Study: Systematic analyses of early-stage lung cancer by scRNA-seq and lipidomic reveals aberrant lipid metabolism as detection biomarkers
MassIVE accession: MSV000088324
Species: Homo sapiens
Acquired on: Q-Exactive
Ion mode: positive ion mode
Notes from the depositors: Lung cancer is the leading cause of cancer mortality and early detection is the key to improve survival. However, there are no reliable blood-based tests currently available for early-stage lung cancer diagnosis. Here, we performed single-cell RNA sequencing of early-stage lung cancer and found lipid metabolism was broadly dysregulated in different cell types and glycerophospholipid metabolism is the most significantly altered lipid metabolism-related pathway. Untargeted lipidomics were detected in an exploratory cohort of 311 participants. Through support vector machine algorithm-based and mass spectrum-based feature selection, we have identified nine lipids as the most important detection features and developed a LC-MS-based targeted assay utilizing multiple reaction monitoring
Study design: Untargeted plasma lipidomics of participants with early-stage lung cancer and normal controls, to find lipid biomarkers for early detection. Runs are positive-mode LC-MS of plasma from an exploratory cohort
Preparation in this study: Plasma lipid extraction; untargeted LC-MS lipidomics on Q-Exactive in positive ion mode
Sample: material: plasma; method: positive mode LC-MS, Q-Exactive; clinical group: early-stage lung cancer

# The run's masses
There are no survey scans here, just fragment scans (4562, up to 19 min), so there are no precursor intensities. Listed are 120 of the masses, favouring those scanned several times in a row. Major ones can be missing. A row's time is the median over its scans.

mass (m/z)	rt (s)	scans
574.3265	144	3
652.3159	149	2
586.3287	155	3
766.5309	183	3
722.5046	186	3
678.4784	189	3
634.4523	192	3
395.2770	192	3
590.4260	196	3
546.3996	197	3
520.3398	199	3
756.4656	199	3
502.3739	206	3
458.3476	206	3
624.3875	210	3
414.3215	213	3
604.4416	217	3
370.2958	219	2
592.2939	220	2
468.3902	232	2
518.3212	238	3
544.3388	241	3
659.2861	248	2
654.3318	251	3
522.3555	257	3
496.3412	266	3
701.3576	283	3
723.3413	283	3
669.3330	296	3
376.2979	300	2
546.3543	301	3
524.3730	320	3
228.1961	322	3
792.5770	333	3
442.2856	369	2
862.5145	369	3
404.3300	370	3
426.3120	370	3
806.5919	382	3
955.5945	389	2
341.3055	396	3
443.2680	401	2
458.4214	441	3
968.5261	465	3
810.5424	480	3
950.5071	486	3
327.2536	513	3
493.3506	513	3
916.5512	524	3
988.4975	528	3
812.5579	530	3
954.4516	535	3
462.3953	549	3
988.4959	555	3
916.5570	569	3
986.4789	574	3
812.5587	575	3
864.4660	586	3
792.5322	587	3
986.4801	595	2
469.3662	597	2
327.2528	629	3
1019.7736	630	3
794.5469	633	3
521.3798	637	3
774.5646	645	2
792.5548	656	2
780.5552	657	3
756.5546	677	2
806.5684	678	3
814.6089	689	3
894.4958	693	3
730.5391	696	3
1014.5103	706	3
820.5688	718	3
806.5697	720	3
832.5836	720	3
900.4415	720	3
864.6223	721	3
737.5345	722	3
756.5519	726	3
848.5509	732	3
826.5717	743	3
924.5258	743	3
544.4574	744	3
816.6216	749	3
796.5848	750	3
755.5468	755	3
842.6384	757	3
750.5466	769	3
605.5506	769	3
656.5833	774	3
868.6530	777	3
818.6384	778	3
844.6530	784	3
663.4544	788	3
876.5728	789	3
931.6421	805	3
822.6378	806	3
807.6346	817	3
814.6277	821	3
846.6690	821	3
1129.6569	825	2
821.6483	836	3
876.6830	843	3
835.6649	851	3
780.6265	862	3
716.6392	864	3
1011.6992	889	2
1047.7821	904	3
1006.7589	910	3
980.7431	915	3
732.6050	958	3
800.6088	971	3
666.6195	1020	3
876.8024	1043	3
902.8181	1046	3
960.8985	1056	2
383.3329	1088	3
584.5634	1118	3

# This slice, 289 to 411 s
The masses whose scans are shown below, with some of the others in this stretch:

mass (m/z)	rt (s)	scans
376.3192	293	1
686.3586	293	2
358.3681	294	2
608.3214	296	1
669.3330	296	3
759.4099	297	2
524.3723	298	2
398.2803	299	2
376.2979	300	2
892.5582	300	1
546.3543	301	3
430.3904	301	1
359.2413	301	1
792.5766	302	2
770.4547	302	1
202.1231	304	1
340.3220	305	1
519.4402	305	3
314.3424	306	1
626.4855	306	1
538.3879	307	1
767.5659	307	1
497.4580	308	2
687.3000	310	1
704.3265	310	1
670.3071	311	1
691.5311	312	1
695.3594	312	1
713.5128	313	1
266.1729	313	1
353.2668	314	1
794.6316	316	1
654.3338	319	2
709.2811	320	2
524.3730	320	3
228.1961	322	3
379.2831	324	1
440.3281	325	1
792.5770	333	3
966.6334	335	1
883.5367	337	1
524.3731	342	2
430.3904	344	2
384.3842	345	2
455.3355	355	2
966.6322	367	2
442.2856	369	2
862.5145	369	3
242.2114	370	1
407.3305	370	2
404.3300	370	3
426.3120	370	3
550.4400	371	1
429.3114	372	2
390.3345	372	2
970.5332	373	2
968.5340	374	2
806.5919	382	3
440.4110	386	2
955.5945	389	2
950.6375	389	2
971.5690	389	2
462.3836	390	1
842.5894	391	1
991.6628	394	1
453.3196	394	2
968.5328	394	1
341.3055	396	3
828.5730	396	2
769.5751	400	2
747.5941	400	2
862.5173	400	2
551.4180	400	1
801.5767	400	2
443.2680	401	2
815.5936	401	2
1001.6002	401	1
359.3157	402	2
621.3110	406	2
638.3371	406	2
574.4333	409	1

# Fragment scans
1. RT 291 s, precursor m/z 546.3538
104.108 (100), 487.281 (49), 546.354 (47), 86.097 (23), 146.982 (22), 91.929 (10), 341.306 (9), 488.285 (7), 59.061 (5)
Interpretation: C26H54NNaO7P+; most likely C26H54NO7P as [M+Na]+. No structure assigned. (p = 0.97).
Peaks: m/z 546.354 C26H54NNaO7P+ precursor | m/z 487.281 C23H45NaO7P+ (C3H9N lost) | m/z 341.306 C21H41O3+ | m/z 146.982 C2H5NaO4P+ | m/z 104.108 C5H14NO+ | m/z 86.097 C5H12N+

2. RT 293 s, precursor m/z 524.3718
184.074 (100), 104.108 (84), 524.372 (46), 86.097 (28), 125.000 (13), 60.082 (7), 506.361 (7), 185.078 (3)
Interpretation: Elutes with scan 1, and the two masses fit one molecule, C26H54NO7P, as [M+Na]+ there and [M+H]+ here. Lipid: LPC 18:0 (C26H54NO7P, [M+H]+).
Peaks: m/z 524.372 C26H55NO7P+ precursor | m/z 506.361 C26H53NO6P+ (H2O lost) | m/z 184.074 C5H15NO4P+ | m/z 125.000 C2H6O4P+ | m/z 104.108 C5H14NO+ | m/z 86.097 C5H12N+ | m/z 60.082 C3H10N+

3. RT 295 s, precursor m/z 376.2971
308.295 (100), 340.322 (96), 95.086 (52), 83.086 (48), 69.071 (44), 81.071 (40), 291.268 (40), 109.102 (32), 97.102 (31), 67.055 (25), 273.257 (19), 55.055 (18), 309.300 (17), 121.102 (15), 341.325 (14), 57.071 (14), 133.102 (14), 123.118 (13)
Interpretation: Mass differences fit HCl to 340.322. Low-mass fragments fit 133.102 C10H13+, 123.118 C9H15+, 121.102 C9H13+, 109.102 C8H13+, 97.102 C7H13+, 95.086 C7H11+, 83.086 C6H11+, 81.071 C6H9+, 69.071 C5H9+, 67.055 C5H7+, 57.071 C4H9+, 55.055 C4H7+.

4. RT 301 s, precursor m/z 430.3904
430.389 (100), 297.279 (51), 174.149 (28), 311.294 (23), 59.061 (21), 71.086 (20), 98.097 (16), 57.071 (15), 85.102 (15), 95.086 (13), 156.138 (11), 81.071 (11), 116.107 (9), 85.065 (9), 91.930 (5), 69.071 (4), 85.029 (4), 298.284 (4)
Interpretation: C25H52NO4+; most likely C25H51NO4 as [M+H]+. No structure assigned. (p = 0.78).
Peaks: m/z 430.389 C25H52NO4+ precursor | m/z 311.294 C20H39O2+ | m/z 297.279 C19H37O2+ | m/z 174.149 C9H20NO2+ | m/z 156.138 C9H18NO+ | m/z 116.107 C6H14NO+ | m/z 98.097 C6H12N+ | m/z 95.086 C7H11+ | m/z 85.102 C6H13+ | m/z 85.065 C5H9O+ | m/z 85.029 C4H5O2+ | m/z 81.071 C6H9+ | m/z 71.086 C5H11+ | m/z 69.071 C5H9+ | m/z 57.071 C4H9+

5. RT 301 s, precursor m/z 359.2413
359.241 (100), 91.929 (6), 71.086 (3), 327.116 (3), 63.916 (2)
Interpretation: The ion is C17H36NaO6+. Another ion of the same compound would help confirm this.

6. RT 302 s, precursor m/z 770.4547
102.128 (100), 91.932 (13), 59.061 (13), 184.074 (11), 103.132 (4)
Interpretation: Low-mass fragments fit 102.128 C6H16N+, 59.061 C2H7N2+.

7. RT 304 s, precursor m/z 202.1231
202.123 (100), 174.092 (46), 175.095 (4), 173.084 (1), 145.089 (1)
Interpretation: Tentatively 6-ethoxy-2,4-dimethylquinoline, CCOc1ccc2nc(C)cc(C)c2c1 (C13H15NO, [M+H]+). (p = 0.67).
Peaks: m/z 202.123 C13H16NO+ precursor | m/z 174.092 C11H12NO+ (C2H4 lost)
Candidates for C13H15NO [M+H]+, with the chance of each: 6-ethoxy-2,4-dimethylquinoline, CCOc1ccc2nc(C)cc(C)c2c1, p=67% | not listed, p=33%

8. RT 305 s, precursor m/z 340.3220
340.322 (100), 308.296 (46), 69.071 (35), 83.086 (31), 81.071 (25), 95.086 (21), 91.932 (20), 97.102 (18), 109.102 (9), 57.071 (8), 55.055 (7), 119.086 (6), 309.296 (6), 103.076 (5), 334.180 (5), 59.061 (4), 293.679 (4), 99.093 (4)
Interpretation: The ion is C21H42NO2+. (p = 1.00).
Peaks: m/z 340.322 C21H42NO2+ precursor | m/z 308.296 C20H38NO+ (CH4O lost) | m/z 119.086 C9H11+ | m/z 109.102 C8H13+ | m/z 103.076 C5H11O2+ | m/z 97.102 C7H13+ | m/z 95.086 C7H11+ | m/z 83.086 C6H11+ | m/z 81.071 C6H9+ | m/z 69.071 C5H9+ | m/z 57.071 C4H9+ | m/z 55.055 C4H7+

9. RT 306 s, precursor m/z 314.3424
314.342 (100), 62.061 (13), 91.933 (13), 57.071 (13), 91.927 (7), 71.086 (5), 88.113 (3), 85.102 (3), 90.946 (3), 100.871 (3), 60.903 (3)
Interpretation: C20H44NO+; most likely C20H43NO as [M+H]+. No structure assigned. (p = 0.92).
Peaks: m/z 314.342 C20H44NO+ precursor | m/z 88.113 C5H14N+ | m/z 85.102 C6H13+ | m/z 71.086 C5H11+ | m/z 62.061 C2H8NO+ | m/z 57.071 C4H9+

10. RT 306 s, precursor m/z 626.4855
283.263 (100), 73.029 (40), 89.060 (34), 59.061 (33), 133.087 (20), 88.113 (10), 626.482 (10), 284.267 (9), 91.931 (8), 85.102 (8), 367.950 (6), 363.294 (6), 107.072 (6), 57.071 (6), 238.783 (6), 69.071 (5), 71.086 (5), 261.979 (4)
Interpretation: Tentatively CCCCCCCCCCCCCCCC(=O)OCCOCCOCCOCCOCCOCCOCCOCCO or a related isomer (C32H64O10, [M+NH4]+). (p = 0.62). Likely class: Fatty Acyls.
Peaks: m/z 626.482 C32H68NO10+ precursor | m/z 283.263 C18H35O2+ | m/z 133.087 C6H13O3+ | m/z 107.072 C4H11O3+ | m/z 89.060 C4H9O2+ | m/z 85.102 C6H13+ | m/z 73.029 C3H5O2+ | m/z 71.086 C5H11+ | m/z 69.071 C5H9+ | m/z 57.071 C4H9+

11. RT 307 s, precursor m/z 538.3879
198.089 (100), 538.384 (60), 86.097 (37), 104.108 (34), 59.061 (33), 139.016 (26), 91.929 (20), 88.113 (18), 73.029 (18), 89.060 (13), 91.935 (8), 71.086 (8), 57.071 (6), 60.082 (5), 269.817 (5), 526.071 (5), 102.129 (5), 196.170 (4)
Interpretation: Low-mass fragments fit 104.108 C5H14NO+, 89.060 C4H9O2+, 88.113 C5H14N+, 86.097 C5H12N+, 73.029 C3H5O2+, 71.086 C5H11+, 60.082 C3H10N+, 59.061 C2H7N2+, 57.071 C4H9+. Often a marker: 104.108 (choline), 86.097 (leucine or isoleucine immonium); isomers are possible. Ranked ion formulas (unconfirmed): C27H57NO7P+ 0.40.

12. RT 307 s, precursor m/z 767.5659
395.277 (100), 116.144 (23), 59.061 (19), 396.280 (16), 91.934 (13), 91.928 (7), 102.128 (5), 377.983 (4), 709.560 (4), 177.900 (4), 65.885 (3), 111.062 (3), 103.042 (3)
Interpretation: Low-mass fragments fit 116.144 C7H18N+, 59.061 C2H7N2+.

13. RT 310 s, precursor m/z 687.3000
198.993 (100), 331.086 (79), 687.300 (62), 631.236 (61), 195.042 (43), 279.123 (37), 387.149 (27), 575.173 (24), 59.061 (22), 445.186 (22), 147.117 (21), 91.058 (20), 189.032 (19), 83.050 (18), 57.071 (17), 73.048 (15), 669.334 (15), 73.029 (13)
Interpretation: Low-mass fragments fit 73.029 C3H5O2+, 59.061 C2H7N2+, 57.071 C4H9+.

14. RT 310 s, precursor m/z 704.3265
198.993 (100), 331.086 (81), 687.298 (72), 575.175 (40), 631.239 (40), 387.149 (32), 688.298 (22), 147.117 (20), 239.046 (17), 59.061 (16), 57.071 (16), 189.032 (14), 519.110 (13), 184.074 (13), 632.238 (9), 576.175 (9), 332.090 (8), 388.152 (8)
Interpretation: Ranked ion formulas (unconfirmed): C38H44F2N5O6+ 0.84. If C38H44F2N5O6+: fragment formulas: 688.298 C37H40F2N5O6+, 687.298 C38H41F2N4O6+, 632.238 C33H32F2N5O6+, 631.239 C34H33F2N4O6+, 575.175 C30H25F2N4O6+, 519.110 C26H17F2N4O6+, 147.117 C11H15+, 59.061 C2H7N2+, 57.071 C4H9+.

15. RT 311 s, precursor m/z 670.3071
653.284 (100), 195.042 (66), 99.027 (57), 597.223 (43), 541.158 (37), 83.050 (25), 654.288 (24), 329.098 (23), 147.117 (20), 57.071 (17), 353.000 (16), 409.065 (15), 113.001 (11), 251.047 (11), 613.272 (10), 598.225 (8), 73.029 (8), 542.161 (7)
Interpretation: Mass differences fit NH3 to 653.284. Low-mass fragments fit 73.029 C3H5O2+, 57.071 C4H9+.

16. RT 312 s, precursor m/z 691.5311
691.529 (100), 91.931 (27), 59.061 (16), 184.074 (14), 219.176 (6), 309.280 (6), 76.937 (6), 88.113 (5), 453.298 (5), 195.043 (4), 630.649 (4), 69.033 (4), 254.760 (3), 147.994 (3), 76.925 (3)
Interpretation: Low-mass fragments fit 88.113 C5H14N+, 59.061 C2H7N2+.

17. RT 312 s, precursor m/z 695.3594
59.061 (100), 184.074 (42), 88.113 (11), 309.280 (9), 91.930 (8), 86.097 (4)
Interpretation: Tentative composition C35H57N2O8P2+. Another ion of the same compound would help confirm this. (p = 0.69).
Peaks: m/z 309.280 C20H37O2+ | m/z 184.074 C5H15NO4P+ | m/z 88.113 C5H14N+ | m/z 59.061 C2H7N2+

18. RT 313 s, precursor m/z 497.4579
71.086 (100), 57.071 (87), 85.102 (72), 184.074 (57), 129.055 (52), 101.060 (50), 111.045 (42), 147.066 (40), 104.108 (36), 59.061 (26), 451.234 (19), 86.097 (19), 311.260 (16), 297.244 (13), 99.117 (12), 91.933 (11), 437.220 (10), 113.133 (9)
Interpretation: Low-mass fragments fit 113.133 C8H17+, 104.108 C5H14NO+, 99.117 C7H15+, 86.097 C5H12N+, 85.102 C6H13+, 71.086 C5H11+, 59.061 C2H7N2+, 57.071 C4H9+. Often a marker: 104.108 (choline); isomers are possible.

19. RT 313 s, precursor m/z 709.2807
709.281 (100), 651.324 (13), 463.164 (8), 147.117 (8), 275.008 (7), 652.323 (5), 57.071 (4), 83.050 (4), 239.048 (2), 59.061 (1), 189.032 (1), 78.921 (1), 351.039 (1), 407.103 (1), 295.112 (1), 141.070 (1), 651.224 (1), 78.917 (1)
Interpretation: Low-mass fragments fit 59.061 C2H7N2+, 57.071 C4H9+.

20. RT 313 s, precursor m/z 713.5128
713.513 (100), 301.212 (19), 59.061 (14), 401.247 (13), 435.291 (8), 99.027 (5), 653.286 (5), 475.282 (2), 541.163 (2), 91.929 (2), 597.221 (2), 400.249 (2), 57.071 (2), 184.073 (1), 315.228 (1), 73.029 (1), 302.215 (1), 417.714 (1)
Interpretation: Low-mass fragments fit 73.029 C3H5O2+, 59.061 C2H7N2+, 57.071 C4H9+.

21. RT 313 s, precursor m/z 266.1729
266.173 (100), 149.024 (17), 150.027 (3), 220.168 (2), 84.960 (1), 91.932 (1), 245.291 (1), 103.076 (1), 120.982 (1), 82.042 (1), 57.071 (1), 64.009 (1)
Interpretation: The ion is C13H25NNaO3+. Another ion of the same compound would help confirm this.

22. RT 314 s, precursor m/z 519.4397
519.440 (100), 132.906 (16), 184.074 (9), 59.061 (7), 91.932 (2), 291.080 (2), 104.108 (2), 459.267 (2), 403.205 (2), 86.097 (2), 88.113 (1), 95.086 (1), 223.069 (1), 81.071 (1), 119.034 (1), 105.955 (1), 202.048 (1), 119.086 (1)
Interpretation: Low-mass fragments fit 119.086 C9H11+, 104.108 C5H14NO+, 95.086 C7H11+, 88.113 C5H14N+, 86.097 C5H12N+, 81.071 C6H9+, 59.061 C2H7N2+.

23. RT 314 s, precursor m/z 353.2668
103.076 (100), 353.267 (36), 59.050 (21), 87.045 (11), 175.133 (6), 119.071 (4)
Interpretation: Low-mass fragments fit 87.045 C4H7O2+, 59.050 C3H7O+. Ranked ion formulas (unconfirmed): C21H37O4+ 0.48.

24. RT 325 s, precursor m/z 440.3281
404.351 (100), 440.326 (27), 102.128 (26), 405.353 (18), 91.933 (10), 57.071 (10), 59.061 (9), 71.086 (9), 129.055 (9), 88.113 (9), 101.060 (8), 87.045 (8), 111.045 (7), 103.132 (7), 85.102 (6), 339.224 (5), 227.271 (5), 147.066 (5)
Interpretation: Mass differences fit HCl to 404.351. Low-mass fragments fit 102.128 C6H16N+, 88.113 C5H14N+, 87.045 C4H7O2+, 85.102 C6H13+, 71.086 C5H11+, 59.061 C2H7N2+, 57.071 C4H9+.

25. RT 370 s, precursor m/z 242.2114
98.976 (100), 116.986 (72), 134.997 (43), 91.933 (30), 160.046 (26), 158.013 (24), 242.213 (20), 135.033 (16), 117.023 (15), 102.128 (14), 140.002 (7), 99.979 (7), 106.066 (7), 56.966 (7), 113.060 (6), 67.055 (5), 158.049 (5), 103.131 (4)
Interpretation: Tentative composition C14H28NO2+. Some main peaks are unassigned, so the spectrum may be mixed.

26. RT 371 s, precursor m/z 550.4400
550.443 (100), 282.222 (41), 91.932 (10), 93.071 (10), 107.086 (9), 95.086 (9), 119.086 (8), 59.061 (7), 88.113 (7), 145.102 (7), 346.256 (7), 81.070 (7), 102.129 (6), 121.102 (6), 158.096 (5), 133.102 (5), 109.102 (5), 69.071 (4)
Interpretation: Best formula C30H53F2N7 as [M+H]+; not identified further.
Peaks: m/z 550.443 C30H54F2N7+ precursor | m/z 346.256 C15H30F2N7+ | m/z 145.102 C11H13+ | m/z 133.102 C10H13+ | m/z 121.102 C9H13+ | m/z 119.086 C9H11+ | m/z 109.102 C8H13+ | m/z 107.086 C8H11+ | m/z 102.129 C6H16N+ | m/z 95.086 C7H11+ | m/z 93.071 C7H9+ | m/z 88.113 C5H14N+ | m/z 81.070 C6H9+ | m/z 69.071 C5H9+ | m/z 59.061 C2H7N2+

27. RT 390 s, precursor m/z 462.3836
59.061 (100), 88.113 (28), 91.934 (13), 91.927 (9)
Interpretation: Low-mass fragments fit 88.113 C5H14N+, 59.061 C2H7N2+. Ranked ion formulas (unconfirmed): C31H48N3+ 0.14.

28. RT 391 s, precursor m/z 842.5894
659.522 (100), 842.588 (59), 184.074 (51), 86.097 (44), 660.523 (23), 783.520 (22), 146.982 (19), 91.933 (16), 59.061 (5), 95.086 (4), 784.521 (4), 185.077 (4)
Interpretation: Best formula C44H86NO10P as [M+Na]+; not identified further.
Peaks: m/z 842.588 C44H86NNaO10P+ precursor | m/z 783.520 C41H77NaO10P+ (C3H9N lost) | m/z 146.982 C2H5NaO4P+ | m/z 86.097 C5H12N+

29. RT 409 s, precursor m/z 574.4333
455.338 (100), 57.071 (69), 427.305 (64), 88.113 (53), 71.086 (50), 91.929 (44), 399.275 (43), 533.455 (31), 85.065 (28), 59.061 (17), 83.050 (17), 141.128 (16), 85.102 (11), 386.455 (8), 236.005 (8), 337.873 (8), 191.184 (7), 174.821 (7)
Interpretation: Low-mass fragments fit 88.113 C5H14N+, 85.102 C6H13+, 71.086 C5H11+, 59.061 C2H7N2+, 57.071 C4H9+.

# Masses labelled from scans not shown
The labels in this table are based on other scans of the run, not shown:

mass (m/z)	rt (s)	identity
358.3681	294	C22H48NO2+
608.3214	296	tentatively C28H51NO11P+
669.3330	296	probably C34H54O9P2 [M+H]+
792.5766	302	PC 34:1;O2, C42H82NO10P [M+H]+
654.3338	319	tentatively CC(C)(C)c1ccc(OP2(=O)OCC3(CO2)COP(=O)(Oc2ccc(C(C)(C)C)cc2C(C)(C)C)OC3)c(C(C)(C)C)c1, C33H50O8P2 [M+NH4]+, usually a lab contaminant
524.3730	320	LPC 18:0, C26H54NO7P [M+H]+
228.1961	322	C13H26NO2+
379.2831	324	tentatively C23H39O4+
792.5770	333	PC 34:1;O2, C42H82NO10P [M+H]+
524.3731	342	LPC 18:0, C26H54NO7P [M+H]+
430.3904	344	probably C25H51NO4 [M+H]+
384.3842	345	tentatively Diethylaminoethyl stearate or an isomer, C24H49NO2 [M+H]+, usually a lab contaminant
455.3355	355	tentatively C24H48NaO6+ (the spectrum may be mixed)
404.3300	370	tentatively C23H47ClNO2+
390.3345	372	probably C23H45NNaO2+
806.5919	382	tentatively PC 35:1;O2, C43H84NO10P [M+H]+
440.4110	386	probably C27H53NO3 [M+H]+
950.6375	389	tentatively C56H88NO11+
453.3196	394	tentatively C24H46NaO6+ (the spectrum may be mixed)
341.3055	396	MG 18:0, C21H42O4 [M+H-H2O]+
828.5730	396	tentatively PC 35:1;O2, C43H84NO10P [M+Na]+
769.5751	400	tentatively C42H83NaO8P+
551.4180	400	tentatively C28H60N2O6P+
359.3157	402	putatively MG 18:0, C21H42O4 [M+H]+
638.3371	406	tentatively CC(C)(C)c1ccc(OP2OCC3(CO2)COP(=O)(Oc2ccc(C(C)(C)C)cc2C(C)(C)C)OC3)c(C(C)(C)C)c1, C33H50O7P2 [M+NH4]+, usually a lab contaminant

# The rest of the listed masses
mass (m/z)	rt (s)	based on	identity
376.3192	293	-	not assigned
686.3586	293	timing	probably [M+NH4]+ of the molecule that gives 669.3330 (C34H54O9P2)
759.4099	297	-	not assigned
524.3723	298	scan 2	LPC 18:0, C26H54NO7P [M+H]+
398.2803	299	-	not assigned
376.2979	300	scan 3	not assigned
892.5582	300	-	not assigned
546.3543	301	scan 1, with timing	probably [M+Na]+ of the molecule that gives 524.3723 (LPC 18:0)
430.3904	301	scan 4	probably C25H51NO4 [M+H]+
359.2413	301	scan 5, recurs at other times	probably C17H36NaO6+ (perhaps background, or a peak's tail)
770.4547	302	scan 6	not assigned
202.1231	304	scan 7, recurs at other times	tentatively 6-ethoxy-2,4-dimethylquinoline, C13H15NO [M+H]+ (perhaps background, or a peak's tail)
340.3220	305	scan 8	C21H42NO2+
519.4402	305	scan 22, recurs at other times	not assigned (perhaps background, or a peak's tail)
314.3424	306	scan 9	probably C20H43NO [M+H]+
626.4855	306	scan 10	tentatively CCCCCCCCCCCCCCCC(=O)OCCOCCOCCOCCOCCOCCOCCOCCO or an isomer, C32H64O10 [M+NH4]+, usually a lab contaminant
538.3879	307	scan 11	not assigned
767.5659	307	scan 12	not assigned
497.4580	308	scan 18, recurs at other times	not assigned (perhaps background, or a peak's tail)
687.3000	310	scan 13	not assigned
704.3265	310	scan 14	not assigned
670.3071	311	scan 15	not assigned
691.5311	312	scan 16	not assigned
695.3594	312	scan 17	tentatively C35H57N2O8P2+
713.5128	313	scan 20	not assigned
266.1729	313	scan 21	probably C13H25NNaO3+
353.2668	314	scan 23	not assigned
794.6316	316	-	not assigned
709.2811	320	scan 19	not assigned
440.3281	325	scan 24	not assigned
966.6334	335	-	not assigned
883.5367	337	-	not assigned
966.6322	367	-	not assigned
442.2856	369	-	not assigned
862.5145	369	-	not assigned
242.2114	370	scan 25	tentatively C14H28NO2+ (the spectrum may be mixed)
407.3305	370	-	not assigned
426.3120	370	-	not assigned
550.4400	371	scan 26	probably C30H53F2N7 [M+H]+
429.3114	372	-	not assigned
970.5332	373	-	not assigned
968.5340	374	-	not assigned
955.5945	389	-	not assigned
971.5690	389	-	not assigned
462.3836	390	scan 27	not assigned
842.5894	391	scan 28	probably C44H86NO10P [M+Na]+
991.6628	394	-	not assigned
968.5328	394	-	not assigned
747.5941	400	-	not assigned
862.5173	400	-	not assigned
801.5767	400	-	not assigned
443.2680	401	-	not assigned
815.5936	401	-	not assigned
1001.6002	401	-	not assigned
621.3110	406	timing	probably [M+H]+ of the molecule that gives 638.3371 (C33H50O7P2), usually a lab contaminant
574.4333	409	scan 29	not assigned

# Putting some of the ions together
- At 296 s, 2 masses probably come from one molecule, C34H54O9P2: 669.3330 [M+H]+ and 686.3586 [M+NH4]+.
- At 298 s, 2 masses probably come from one molecule, LPC 18:0 (C26H54NO7P): 524.3723 [M+H]+ and 546.3543 [M+Na]+.
- At 406 s, 2 masses probably come from one molecule, tentatively CC(C)(C)c1ccc(OP2OCC3(CO2)COP(=O)(Oc2ccc(C(C)(C)C)cc2C(C)(C)C)OC3)c(C(C)(C)C)c1 (C33H50O7P2), usually a lab contaminant: 638.3371 [M+NH4]+ and 621.3110 [M+H]+.